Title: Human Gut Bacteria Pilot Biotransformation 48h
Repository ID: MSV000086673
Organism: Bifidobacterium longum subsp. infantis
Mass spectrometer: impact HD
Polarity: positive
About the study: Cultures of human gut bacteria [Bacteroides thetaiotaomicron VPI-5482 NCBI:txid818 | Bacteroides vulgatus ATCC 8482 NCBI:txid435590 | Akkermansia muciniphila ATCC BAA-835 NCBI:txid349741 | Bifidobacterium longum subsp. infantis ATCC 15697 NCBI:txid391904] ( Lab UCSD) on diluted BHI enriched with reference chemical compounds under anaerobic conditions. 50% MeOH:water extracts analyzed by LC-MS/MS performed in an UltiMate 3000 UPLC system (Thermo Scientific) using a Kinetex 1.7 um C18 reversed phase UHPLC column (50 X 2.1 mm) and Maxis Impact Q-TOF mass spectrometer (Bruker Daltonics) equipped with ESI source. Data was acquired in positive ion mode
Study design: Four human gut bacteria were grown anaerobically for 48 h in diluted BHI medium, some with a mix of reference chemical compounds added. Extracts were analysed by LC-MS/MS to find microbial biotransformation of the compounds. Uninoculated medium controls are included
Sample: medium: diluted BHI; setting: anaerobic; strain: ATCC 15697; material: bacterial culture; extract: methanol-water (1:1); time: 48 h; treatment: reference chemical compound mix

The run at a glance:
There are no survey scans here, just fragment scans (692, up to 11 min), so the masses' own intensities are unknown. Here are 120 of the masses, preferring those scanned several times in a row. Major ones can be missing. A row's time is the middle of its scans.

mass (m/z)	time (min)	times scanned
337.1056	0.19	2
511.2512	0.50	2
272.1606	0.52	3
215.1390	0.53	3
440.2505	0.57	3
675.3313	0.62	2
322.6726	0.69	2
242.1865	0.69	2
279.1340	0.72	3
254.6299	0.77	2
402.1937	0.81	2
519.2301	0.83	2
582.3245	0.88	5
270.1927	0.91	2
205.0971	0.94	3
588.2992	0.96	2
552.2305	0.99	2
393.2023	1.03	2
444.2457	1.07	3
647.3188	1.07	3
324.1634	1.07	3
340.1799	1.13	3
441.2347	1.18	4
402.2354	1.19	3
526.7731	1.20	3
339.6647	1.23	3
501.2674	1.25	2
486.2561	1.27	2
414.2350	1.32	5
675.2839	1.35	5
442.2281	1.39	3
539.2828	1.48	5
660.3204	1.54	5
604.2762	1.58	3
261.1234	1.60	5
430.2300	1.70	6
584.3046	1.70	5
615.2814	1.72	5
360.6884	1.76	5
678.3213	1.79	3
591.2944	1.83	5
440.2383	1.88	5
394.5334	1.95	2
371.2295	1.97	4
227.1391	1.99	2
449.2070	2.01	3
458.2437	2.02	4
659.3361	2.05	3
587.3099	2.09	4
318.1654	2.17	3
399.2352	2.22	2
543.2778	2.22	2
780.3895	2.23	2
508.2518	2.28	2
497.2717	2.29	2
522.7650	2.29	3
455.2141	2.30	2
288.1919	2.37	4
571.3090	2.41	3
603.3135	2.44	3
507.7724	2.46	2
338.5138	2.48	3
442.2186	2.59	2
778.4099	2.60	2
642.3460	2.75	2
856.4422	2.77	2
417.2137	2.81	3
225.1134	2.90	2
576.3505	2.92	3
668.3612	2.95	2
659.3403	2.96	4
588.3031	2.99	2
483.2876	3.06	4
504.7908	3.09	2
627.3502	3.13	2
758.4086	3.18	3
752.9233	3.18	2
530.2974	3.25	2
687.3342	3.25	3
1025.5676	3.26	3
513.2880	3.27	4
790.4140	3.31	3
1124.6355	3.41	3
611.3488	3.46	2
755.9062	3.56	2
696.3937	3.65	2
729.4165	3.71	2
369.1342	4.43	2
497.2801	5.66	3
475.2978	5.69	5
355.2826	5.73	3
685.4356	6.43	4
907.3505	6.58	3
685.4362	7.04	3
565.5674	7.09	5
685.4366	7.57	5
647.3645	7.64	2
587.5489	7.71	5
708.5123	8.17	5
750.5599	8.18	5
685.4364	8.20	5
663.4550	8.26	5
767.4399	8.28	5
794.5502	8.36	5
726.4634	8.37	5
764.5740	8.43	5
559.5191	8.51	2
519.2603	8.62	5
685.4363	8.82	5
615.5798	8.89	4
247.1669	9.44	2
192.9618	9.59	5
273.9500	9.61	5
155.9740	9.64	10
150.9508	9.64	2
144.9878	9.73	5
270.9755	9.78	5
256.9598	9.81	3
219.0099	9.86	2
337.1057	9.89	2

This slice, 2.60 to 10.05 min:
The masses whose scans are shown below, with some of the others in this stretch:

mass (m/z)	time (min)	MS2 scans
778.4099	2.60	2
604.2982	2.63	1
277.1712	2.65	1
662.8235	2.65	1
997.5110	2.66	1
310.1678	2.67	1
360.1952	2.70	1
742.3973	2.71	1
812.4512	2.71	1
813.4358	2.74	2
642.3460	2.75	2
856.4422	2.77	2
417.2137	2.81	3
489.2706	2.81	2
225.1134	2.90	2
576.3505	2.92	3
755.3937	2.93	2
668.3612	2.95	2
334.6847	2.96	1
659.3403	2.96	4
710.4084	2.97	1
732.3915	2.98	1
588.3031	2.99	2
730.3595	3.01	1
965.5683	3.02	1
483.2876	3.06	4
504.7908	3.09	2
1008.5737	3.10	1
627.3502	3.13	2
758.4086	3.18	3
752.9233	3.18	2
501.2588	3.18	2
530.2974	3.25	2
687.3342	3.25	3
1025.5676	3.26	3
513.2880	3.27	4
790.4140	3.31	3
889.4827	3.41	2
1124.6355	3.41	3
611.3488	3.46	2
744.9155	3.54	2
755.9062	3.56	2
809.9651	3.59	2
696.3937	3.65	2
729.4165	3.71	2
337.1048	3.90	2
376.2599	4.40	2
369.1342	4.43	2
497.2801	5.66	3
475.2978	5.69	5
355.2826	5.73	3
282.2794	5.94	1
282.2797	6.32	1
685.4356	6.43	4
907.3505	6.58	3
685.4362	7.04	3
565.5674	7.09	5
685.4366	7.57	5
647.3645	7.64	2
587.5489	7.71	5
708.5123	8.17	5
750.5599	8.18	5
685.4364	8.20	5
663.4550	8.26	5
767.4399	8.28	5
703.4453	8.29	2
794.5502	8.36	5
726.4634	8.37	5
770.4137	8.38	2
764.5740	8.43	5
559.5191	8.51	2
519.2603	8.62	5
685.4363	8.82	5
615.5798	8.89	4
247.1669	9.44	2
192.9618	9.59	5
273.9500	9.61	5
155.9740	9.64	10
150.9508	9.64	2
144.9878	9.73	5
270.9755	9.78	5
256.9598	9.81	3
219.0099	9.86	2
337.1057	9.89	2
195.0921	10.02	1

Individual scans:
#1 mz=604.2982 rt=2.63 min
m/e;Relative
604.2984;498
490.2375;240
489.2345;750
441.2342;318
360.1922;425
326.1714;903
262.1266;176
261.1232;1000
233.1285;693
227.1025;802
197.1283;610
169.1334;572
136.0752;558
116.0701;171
Likely beta-casochemotide-1, CC(C)C(NC(=O)C1CCCN1C(=O)C(N)Cc1ccc(O)cc1)C(=O)NC(CCC(=O)O)C(=O)N1CCCC1C(=O)O or a close isomer (C29H41N5O9, [M+H]+).
Peak assignments: 116.0701: C5H10NO2+; 136.0752: C8H10NO+; 169.1334: C9H17N2O+; 197.1283: C10H17N2O2+; 227.1025: C10H15N2O4+; 233.1285: C13H17N2O2+; 261.1232: C14H17N2O3+; 326.1714: C15H24N3O5+; 360.1922: C19H26N3O4+; 441.2342: C20H33N4O7+ loss of C9H9NO2; 489.2345: C24H33N4O7+ loss of C5H9NO2; 604.2984: C29H42N5O9+ (precursor)

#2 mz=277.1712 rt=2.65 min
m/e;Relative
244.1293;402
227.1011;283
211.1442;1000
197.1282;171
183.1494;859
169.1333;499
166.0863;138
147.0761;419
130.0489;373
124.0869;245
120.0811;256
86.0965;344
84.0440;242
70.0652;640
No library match. Formula: undetermined. By mass alone: 120.0811 C8H10N+, 86.0965 C5H12N+, 70.0652 C4H8N+. Commonly read as 120.0811 (phenylalanine immonium), 86.0965 (leucine or isoleucine immonium), 70.0652 (proline immonium), though other structures fit.

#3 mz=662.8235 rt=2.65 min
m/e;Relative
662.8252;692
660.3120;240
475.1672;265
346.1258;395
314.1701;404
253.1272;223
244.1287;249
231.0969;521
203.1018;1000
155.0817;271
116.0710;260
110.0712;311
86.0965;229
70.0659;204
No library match. Formula: undetermined. By mass alone: 155.0817 C7H11N2O2+, 116.0710 C5H10NO2+, 110.0712 C5H8N3+, 86.0965 C5H12N+. Commonly read as 110.0712 (histidine immonium), 86.0965 (leucine or isoleucine immonium), though other structures fit.

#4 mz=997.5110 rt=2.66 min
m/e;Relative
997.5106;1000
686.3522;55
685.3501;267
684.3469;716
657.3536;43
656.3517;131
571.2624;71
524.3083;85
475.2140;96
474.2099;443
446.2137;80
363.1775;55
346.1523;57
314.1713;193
Likely formula C46H68N12O13 ([M+H]+, ion C46H69N12O13+).
Structure candidates for C46H68N12O13 [M+H]+, most likely first: CC(C)CC(NC(=O)C1CCCN1C(=O)C(CCC(N)=O)NC(=O)C(Cc1cnc[nH]1)NC(=O)C1CCCN1C(=O)C1CCC(=O)N1)C(=O)N1CCCC1C(=O)N1CCCC1C(=O)NC(C(=O)O)C(C)O (in silico), p=8%; CCC(C)C(NC(=O)C1CCCN1C(=O)C(CCC(N)=O)NC(=O)C(Cc1cnc[nH]1)NC(=O)C1CCCN1C(=O)C1CCC(=O)N1)C(=O)N1CCCC1C(=O)N1CCCC1C(=O)NC(C(=O)O)C(C)O (in silico), p=3%; other, p=89%
Peak assignments: 346.1523: C17H16N9+; 997.5106: C46H69N12O13+ (precursor)

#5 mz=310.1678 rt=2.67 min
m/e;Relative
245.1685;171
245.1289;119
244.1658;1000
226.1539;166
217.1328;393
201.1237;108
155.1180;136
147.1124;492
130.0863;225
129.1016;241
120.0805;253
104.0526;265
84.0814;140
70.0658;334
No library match. Formula: undetermined. By mass alone: 155.1180 C8H15N2O+, 130.0863 C6H12NO2+, 120.0805 C8H10N+, 84.0814 C5H10N+. Commonly read as 120.0805 (phenylalanine immonium), though other structures fit.

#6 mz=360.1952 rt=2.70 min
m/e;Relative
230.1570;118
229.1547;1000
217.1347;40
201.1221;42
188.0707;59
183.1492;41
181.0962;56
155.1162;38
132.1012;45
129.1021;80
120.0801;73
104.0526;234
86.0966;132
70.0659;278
Tentatively Met-Pro-Ile, CCC(C)C(NC(=O)C1CCCN1C(=O)C(N)CCSC)C(=O)O or a related isomer (C16H29N3O4S, [M+H]+).
Structure candidates for C16H29N3O4S [M+H]+, most likely first: Met-Pro-Ile, CCC(C)C(NC(=O)C1CCCN1C(=O)C(N)CCSC)C(=O)O, p=11%; Met-Pro-Leu, CSCCC(N)C(=O)N1CCCC1C(=O)NC(CC(C)C)C(=O)O, p=5%; other, p=84%
Peak assignments: 70.0659: C4H8N+; 86.0966: C5H12N+; 104.0526: C4H10NS+; 120.0801: C8H10N+; 129.1021: C6H13N2O+; 132.1012: C6H14NO2+; 181.0962: C9H13N2O2+ loss of C7H17NO2S; 183.1492: C10H19N2O+ loss of C6H11NO3S; 188.0707: C11H10NO2+; 229.1547: C11H21N2O3+ loss of C5H9NOS

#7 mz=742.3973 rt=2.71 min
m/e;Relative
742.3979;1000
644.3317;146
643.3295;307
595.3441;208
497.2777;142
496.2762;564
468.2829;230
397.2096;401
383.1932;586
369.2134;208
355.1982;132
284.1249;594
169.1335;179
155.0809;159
Tentatively CCC(C)C(NC(=O)C(CCC(=O)O)NC(=O)CNC(=O)C1CCCN1C(=O)C(N)C(C)C)C(=O)NC(C(=O)NC(CCC(=O)O)C(=O)O)C(C)C or a related isomer (C33H55N7O12, [M+H]+).
Peak assignments: 155.0809: C7H11N2O2+; 169.1335: C9H17N2O+; 369.2134: C17H29N4O5+; 643.3295: C28H47N6O11+ loss of C5H9NO; 742.3979: C33H56N7O12+ (precursor)

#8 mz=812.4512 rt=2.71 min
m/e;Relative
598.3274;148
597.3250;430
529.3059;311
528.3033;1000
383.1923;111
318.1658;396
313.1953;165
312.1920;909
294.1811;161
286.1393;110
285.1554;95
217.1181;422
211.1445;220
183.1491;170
Likely formula C36H61N9O12 ([M+H]+, ion C36H62N9O12+).
Peak assignments: 183.1491: C10H19N2O+; 211.1445: C11H19N2O2+; 217.1181: C9H17N2O4+; 286.1393: C12H20N3O5+; 294.1811: C15H24N3O3+

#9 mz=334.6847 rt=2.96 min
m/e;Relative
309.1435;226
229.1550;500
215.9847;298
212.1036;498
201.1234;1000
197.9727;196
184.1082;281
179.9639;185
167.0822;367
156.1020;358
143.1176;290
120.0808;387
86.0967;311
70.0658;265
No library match. Formula: undetermined. By mass alone: 120.0808 C8H10N+, 86.0967 C5H12N+, 70.0658 C4H8N+. Commonly read as 120.0808 (phenylalanine immonium), 86.0967 (leucine or isoleucine immonium), 70.0658 (proline immonium), though other structures fit.

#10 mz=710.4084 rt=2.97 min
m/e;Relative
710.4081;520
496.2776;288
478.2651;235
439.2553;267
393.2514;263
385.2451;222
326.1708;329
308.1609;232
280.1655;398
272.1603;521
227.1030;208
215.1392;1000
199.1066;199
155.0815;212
Tentatively CC(C)CC(NC(=O)C(NC(=O)C1CCCN1C(=O)C(N)CCC(=O)O)C(C)C)C(=O)NCC(=O)N1CCCC1C(=O)NC(C(=O)O)C(C)C or a related isomer (C33H55N7O10, [M+H]+). Likely class: Polypeptides.
Peak assignments: 155.0815: C7H11N2O2+; 199.1066: C9H15N2O3+; 215.1392: C10H19N2O3+; 280.1655: C14H22N3O3+; 385.2451: C18H33N4O5+; 439.2553: C21H35N4O6+; 710.4081: C33H56N7O10+ (precursor)

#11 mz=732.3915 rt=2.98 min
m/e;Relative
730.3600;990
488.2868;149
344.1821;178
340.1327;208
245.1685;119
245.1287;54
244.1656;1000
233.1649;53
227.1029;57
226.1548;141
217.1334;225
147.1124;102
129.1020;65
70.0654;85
Elutes with scan 10, and the two masses fit one molecule, C33H55N7O10, as [M+H]+ there and [M+Na]+ here. Tentatively CC(C)CC(NC(=O)C(NC(=O)C1CCCN1C(=O)C(N)CCC(=O)O)C(C)C)C(=O)NCC(=O)N1CCCC1C(=O)NC(C(=O)O)C(C)C or a related isomer (C33H55N7O10, [M+Na]+). Likely class: Polypeptides. This ion alone may not settle the call.
Peak assignments: 70.0654: C4H8N+; 129.1020: C6H13N2O+; 147.1124: C6H15N2O2+; 217.1334: C13H17N2O+; 226.1548: C11H20N3O2+; 233.1649: C14H21N2O+; 244.1656: C11H22N3O3+

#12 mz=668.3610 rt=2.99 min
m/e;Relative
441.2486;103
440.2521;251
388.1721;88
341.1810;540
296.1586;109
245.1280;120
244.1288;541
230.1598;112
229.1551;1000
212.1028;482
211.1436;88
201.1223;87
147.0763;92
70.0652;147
Likely formula C30H49N7O10 ([M+H]+, ion C30H50N7O10+).
Peak assignments: 70.0652: C4H8N+; 147.0763: C5H11N2O3+; 201.1223: C9H17N2O3+; 211.1436: C11H19N2O2+; 212.1028: C9H14N3O3+; 229.1551: C11H21N2O3+; 244.1288: C10H18N3O4+; 245.1280: C14H17N2O2+

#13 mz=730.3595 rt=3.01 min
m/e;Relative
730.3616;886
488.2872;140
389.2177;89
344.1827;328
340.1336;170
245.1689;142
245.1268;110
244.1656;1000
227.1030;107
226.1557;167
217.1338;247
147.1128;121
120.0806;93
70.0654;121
Likely formula C35H51N7O8S ([M+H]+, ion C35H52N7O8S+).
Structure candidates for C35H51N7O8S [M+H]+, most likely first: CSCCC(NC(=O)C1CCC(=O)N1)C(=O)N1CCCC1C(=O)NC(Cc1ccccc1)C(=O)N1CCCC1C(=O)NC(CCCCN)C(=O)O (in silico), p=23%; other, p=77%
Peak assignments: 70.0654: C4H8N+; 120.0806: C8H10N+; 147.1128: C6H15N2O2+; 217.1338: C13H17N2O+; 244.1656: C11H22N3O3+; 245.1268: C12H15N5O+•; 730.3616: C35H52N7O8S+ (precursor)

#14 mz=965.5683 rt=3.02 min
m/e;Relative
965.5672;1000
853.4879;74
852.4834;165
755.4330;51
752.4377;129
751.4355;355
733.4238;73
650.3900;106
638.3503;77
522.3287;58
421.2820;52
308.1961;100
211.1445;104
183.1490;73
Tentatively CCC(C)C(N)C(=O)N1CCCC1C(=O)N1CCCC1C(=O)NC(CC(C)C)C(=O)NC(C(=O)NC(CCC(N)=O)C(=O)NC(C(=O)N1CCCC1C(=O)NC(C(=O)O)C(C)C)C(C)O)C(C)O or a related isomer (C45H76N10O13, [M+H]+).
Peak assignments: 183.1490: C10H19N2O+; 211.1445: C11H19N2O2+; 308.1961: C16H26N3O3+; 965.5672: C45H77N10O13+ (precursor)

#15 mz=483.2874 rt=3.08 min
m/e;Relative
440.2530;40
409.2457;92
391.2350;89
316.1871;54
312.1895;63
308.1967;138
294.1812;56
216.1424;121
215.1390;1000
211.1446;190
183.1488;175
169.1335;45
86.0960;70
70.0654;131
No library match. Formula: undetermined. By mass alone: 86.0960 C5H12N+, 70.0654 C4H8N+.

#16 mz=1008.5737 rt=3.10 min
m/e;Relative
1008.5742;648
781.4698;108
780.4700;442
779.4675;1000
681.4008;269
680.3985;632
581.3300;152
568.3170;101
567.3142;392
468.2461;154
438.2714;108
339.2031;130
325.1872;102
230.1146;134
Tentatively CCC(C)C(NC(=O)C(CCC(=O)O)NC(=O)C(CC(C)C)NC(=O)C(CCC(N)=O)NC(=O)C1CCCN1C(=O)C(N)C(C)C)C(=O)NC(C(=O)N1CCCC1C(=O)NC(CC(N)=O)C(=O)O)C(C)C or a related isomer (C46H77N11O14, [M+H]+).
Peak assignments: 230.1146: C10H12N7+; 1008.5742: C46H78N11O14+ (precursor)

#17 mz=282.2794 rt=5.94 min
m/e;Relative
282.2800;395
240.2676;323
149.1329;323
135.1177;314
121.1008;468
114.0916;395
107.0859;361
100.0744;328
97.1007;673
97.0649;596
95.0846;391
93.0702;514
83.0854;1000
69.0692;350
Tentatively the lipid FA 18:1 amide (C18H35NO, [M+H]+).
Peak assignments: 69.0692: C5H9+; 83.0854: C6H11+ loss of C12H25NO; 93.0702: C7H9+; 95.0846: C7H11+ loss of C11H25NO; 97.0649: C6H9O+ loss of C12H27N; 97.1007: C7H13+ loss of C11H23NO; 107.0859: C8H11+; 114.0916: C6H12NO+ loss of C12H24; 121.1008: C9H13+; 149.1329: C11H17+; 240.2676: C16H34N+ loss of C2H2O; 282.2800: C18H36NO+ (precursor)

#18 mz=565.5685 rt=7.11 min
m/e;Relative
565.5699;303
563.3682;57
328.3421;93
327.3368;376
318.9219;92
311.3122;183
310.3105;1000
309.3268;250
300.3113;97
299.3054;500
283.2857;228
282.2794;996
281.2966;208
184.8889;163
Likely N-[2-(hexadecanoylamino)ethyl]octadecanamide, CCCCCCCCCCCCCCCCCC(=O)NCCNC(=O)CCCCCCCCCCCCCCC or a close isomer (C36H72N2O2, [M+H]+).
Peak assignments: 282.2794: C18H36NO+; 299.3054: C18H39N2O+; 309.3268: C20H41N2+; 310.3105: C20H40NO+; 327.3368: C20H43N2O+; 565.5699: C36H73N2O2+ (precursor)

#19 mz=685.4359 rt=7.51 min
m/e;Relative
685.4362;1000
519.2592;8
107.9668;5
Likely siloxane background ion. A better scan would help confirm this.

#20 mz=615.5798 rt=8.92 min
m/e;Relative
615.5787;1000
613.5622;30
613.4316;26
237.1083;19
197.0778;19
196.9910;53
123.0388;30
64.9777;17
Tentative composition C38H76N2NaO2+.

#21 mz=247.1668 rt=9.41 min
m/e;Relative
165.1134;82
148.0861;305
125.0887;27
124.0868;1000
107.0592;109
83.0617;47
Tentative composition C12H19N6+.
Peak assignments: 107.0592: C6H7N2+ loss of C6H12N4; 124.0868: C6H10N3+ loss of C6H9N3; 148.0861: C8H10N3+ loss of C4H9N3; 165.1134: C8H13N4+ loss of C4H6N2

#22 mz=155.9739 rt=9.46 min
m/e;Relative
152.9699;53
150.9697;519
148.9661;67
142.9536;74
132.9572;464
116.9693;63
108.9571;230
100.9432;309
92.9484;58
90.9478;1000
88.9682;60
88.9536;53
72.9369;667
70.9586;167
Likely inorganic or metal-containing ion.

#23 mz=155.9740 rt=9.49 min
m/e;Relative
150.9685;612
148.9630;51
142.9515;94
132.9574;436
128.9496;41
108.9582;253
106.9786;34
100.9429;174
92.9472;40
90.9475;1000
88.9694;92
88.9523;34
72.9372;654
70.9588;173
Likely inorganic or metal-containing ion.

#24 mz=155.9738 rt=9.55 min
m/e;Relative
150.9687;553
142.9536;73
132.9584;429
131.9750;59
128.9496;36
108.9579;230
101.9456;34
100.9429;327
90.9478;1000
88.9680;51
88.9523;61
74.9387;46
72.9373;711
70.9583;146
Likely inorganic or metal-containing ion.

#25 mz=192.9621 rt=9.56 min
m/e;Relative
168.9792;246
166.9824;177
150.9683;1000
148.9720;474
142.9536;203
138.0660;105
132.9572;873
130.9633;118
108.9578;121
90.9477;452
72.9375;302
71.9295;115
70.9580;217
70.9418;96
Likely inorganic or metal-containing ion.

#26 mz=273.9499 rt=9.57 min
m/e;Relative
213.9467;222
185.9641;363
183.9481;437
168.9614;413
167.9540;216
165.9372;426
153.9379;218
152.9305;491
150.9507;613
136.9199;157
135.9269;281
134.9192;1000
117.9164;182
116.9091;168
Likely inorganic or metal-containing ion.

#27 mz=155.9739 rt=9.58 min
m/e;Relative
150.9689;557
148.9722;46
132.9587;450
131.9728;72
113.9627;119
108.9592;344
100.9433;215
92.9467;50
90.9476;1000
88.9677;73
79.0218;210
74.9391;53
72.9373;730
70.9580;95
Likely inorganic or metal-containing ion.

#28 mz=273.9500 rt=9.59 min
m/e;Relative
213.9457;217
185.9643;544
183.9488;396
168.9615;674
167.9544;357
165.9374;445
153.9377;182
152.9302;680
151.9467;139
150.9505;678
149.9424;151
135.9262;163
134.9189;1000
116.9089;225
Likely inorganic or metal-containing ion.

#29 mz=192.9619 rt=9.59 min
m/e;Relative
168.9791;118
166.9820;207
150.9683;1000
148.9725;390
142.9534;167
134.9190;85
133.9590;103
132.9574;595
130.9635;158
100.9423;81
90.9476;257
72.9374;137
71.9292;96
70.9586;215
Likely inorganic or metal-containing ion.

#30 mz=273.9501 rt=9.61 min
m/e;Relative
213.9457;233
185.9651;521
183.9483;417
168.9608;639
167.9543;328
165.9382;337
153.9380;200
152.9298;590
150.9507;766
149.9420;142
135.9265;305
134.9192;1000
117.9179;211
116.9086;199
Likely inorganic or metal-containing ion.

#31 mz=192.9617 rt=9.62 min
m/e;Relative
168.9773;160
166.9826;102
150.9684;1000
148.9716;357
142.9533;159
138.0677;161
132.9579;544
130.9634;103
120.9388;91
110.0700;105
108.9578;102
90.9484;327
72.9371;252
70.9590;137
Likely inorganic or metal-containing ion.

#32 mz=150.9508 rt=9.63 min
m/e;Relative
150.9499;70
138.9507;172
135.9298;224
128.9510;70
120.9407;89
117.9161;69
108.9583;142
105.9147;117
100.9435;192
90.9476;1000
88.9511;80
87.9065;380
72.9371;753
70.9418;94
Likely inorganic or metal-containing ion.

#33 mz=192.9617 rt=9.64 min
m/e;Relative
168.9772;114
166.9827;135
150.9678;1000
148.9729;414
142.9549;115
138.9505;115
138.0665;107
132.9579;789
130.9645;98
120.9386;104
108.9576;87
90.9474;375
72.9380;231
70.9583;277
Likely inorganic or metal-containing ion.

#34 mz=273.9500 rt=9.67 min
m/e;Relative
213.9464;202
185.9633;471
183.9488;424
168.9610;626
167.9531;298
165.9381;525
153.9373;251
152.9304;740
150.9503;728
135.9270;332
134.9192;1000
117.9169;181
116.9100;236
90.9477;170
Likely inorganic or metal-containing ion.

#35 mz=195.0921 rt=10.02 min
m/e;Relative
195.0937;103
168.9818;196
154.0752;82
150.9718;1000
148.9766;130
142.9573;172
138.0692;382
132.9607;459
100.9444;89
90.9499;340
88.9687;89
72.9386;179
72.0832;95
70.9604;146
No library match. Formula: undetermined.

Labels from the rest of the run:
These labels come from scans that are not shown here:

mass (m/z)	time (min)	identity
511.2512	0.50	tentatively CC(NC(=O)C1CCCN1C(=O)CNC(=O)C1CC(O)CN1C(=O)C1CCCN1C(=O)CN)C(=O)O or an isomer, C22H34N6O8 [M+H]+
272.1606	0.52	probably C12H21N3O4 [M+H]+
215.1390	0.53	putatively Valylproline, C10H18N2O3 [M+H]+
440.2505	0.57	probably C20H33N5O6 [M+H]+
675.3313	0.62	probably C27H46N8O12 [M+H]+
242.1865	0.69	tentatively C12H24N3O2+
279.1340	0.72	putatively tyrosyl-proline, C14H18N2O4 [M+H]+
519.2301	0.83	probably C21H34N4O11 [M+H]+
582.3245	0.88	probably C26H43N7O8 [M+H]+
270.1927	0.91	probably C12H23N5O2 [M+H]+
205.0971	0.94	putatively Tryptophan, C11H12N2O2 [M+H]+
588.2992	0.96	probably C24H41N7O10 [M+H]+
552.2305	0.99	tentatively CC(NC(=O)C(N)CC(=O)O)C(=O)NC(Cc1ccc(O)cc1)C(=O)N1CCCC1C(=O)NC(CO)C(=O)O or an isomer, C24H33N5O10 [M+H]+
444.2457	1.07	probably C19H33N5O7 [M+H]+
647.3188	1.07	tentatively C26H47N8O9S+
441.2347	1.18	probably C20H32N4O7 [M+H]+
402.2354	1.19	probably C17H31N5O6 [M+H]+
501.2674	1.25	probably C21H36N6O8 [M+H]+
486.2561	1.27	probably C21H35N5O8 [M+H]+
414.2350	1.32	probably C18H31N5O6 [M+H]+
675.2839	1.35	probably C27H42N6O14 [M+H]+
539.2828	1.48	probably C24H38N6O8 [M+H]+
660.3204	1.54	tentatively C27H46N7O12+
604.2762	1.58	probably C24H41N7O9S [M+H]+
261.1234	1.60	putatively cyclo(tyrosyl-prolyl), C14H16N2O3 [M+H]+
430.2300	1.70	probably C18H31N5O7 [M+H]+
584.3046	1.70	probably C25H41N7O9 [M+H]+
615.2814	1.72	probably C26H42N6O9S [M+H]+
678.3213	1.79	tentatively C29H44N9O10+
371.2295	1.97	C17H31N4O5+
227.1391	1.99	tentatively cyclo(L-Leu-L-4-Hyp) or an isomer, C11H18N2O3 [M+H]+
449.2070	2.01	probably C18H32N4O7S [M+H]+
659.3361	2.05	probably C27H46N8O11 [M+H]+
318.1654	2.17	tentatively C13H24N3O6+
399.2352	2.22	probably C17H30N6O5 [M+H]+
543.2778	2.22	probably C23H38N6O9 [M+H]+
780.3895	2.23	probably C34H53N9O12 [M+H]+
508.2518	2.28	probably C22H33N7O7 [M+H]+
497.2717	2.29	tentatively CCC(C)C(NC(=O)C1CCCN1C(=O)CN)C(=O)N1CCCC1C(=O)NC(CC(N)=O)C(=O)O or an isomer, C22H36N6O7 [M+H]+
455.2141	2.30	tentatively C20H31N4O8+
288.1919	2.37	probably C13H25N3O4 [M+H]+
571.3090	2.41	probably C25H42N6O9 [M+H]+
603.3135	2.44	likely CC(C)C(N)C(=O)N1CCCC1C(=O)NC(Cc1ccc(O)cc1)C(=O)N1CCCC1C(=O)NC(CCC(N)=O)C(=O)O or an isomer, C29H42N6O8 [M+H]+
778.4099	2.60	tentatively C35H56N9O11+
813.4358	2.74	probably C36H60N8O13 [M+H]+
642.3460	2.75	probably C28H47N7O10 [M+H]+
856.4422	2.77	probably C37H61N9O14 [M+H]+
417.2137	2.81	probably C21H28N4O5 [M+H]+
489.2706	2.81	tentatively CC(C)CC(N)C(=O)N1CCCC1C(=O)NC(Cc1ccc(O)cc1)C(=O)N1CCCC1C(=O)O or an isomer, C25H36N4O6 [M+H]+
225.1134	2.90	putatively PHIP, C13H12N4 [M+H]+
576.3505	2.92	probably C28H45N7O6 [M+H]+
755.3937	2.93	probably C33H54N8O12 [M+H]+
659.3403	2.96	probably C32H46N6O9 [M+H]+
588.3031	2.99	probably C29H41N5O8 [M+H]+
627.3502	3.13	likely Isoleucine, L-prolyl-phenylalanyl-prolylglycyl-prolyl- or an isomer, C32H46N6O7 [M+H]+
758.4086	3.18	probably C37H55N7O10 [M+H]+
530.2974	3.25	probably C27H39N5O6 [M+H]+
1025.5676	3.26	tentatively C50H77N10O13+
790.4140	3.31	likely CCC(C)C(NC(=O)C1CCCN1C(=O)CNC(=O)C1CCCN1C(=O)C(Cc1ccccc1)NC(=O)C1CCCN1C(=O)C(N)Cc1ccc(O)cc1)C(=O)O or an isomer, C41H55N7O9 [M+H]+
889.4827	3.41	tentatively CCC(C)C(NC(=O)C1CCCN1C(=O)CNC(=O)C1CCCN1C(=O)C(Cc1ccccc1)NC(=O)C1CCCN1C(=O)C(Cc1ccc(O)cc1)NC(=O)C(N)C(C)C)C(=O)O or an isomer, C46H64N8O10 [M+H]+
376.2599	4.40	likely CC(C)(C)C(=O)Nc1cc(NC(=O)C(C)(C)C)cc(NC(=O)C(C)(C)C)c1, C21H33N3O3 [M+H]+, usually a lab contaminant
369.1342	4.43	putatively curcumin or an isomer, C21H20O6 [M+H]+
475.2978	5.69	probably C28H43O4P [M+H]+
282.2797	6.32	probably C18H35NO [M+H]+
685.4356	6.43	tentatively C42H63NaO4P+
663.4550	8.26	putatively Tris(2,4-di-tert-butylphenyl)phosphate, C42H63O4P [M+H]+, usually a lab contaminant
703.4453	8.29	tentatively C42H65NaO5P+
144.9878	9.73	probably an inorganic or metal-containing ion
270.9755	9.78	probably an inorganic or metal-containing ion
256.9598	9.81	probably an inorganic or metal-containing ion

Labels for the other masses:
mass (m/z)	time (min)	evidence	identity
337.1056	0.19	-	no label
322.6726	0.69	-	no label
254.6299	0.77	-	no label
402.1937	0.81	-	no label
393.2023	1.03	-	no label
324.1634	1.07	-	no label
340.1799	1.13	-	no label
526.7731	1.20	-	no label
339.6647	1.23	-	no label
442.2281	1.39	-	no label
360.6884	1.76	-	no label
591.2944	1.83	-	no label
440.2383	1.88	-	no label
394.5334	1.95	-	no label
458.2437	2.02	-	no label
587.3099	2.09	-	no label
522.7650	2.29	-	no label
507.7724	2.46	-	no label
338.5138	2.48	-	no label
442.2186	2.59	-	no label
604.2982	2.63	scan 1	likely beta-casochemotide-1 or an isomer, C29H41N5O9 [M+H]+
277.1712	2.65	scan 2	no label
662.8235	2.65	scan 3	no label
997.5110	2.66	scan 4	probably C46H68N12O13 [M+H]+
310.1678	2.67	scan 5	no label
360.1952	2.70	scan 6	tentatively Met-Pro-Ile or an isomer, C16H29N3O4S [M+H]+
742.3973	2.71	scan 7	tentatively CCC(C)C(NC(=O)C(CCC(=O)O)NC(=O)CNC(=O)C1CCCN1C(=O)C(N)C(C)C)C(=O)NC(C(=O)NC(CCC(=O)O)C(=O)O)C(C)C or an isomer, C33H55N7O12 [M+H]+
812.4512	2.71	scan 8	probably C36H61N9O12 [M+H]+
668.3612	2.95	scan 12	probably C30H49N7O10 [M+H]+
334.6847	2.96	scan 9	no label
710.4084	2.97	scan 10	tentatively CC(C)CC(NC(=O)C(NC(=O)C1CCCN1C(=O)C(N)CCC(=O)O)C(C)C)C(=O)NCC(=O)N1CCCC1C(=O)NC(C(=O)O)C(C)C or an isomer, C33H55N7O10 [M+H]+
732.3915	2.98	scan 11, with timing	probably [M+Na]+ of the molecule that gives 710.4084 (C33H55N7O10)
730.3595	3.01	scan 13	probably C35H51N7O8S [M+H]+
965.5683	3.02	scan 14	tentatively CCC(C)C(N)C(=O)N1CCCC1C(=O)N1CCCC1C(=O)NC(CC(C)C)C(=O)NC(C(=O)NC(CCC(N)=O)C(=O)NC(C(=O)N1CCCC1C(=O)NC(C(=O)O)C(C)C)C(C)O)C(C)O or an isomer, C45H76N10O13 [M+H]+
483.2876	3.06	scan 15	no label
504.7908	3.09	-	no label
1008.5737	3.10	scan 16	tentatively CCC(C)C(NC(=O)C(CCC(=O)O)NC(=O)C(CC(C)C)NC(=O)C(CCC(N)=O)NC(=O)C1CCCN1C(=O)C(N)C(C)C)C(=O)NC(C(=O)N1CCCC1C(=O)NC(CC(N)=O)C(=O)O)C(C)C or an isomer, C46H77N11O14 [M+H]+
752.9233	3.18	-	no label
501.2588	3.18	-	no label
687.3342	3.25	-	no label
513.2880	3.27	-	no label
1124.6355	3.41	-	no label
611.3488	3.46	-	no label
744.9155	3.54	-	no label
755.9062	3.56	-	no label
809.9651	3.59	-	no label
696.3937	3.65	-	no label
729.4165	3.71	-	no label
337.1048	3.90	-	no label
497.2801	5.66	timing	probably [M+Na]+ of the molecule that gives 475.2978 (C28H43O4P)
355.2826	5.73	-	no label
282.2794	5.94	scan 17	tentatively FA 18:1 amide, C18H35NO [M+H]+, usually a lab contaminant
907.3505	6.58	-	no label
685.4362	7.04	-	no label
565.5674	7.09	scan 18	likely N-[2-(hexadecanoylamino)ethyl]octadecanamide or an isomer, C36H72N2O2 [M+H]+, usually a lab contaminant
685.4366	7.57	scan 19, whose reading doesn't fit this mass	no label
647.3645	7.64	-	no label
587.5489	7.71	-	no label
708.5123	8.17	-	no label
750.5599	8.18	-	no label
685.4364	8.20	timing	probably [M+Na]+ of the molecule that gives 663.4550 (putatively Tris(2,4-di-tert-butylphenyl)phosphate), usually a lab contaminant
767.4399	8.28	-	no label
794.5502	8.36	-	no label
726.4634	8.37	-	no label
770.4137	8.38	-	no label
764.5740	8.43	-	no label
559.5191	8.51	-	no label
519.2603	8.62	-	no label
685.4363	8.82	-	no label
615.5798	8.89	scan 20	tentatively C38H76N2NaO2+
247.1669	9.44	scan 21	tentatively C12H19N6+
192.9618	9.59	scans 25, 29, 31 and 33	probably an inorganic or metal-containing ion
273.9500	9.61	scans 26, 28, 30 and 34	probably an inorganic or metal-containing ion
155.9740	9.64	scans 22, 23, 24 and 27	probably an inorganic or metal-containing ion
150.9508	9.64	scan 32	probably an inorganic or metal-containing ion
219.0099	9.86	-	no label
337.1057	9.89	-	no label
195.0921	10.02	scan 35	no label

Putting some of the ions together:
- At 2.97 min, 2 masses probably come from one molecule, tentatively CC(C)CC(NC(=O)C(NC(=O)C1CCCN1C(=O)C(N)CCC(=O)O)C(C)C)C(=O)NCC(=O)N1CCCC1C(=O)NC(C(=O)O)C(C)C or an isomer (C33H55N7O10): 710.4084 [M+H]+ and 732.3915 [M+Na]+.
- At 5.69 min, 2 masses probably come from one molecule, C28H43O4P: 475.2978 [M+H]+ and 497.2801 [M+Na]+.
- At 8.26 min, 2 masses probably come from one molecule, putatively Tris(2,4-di-tert-butylphenyl)phosphate (C42H63O4P), usually a lab contaminant: 663.4550 [M+H]+ and 685.4364 [M+Na]+.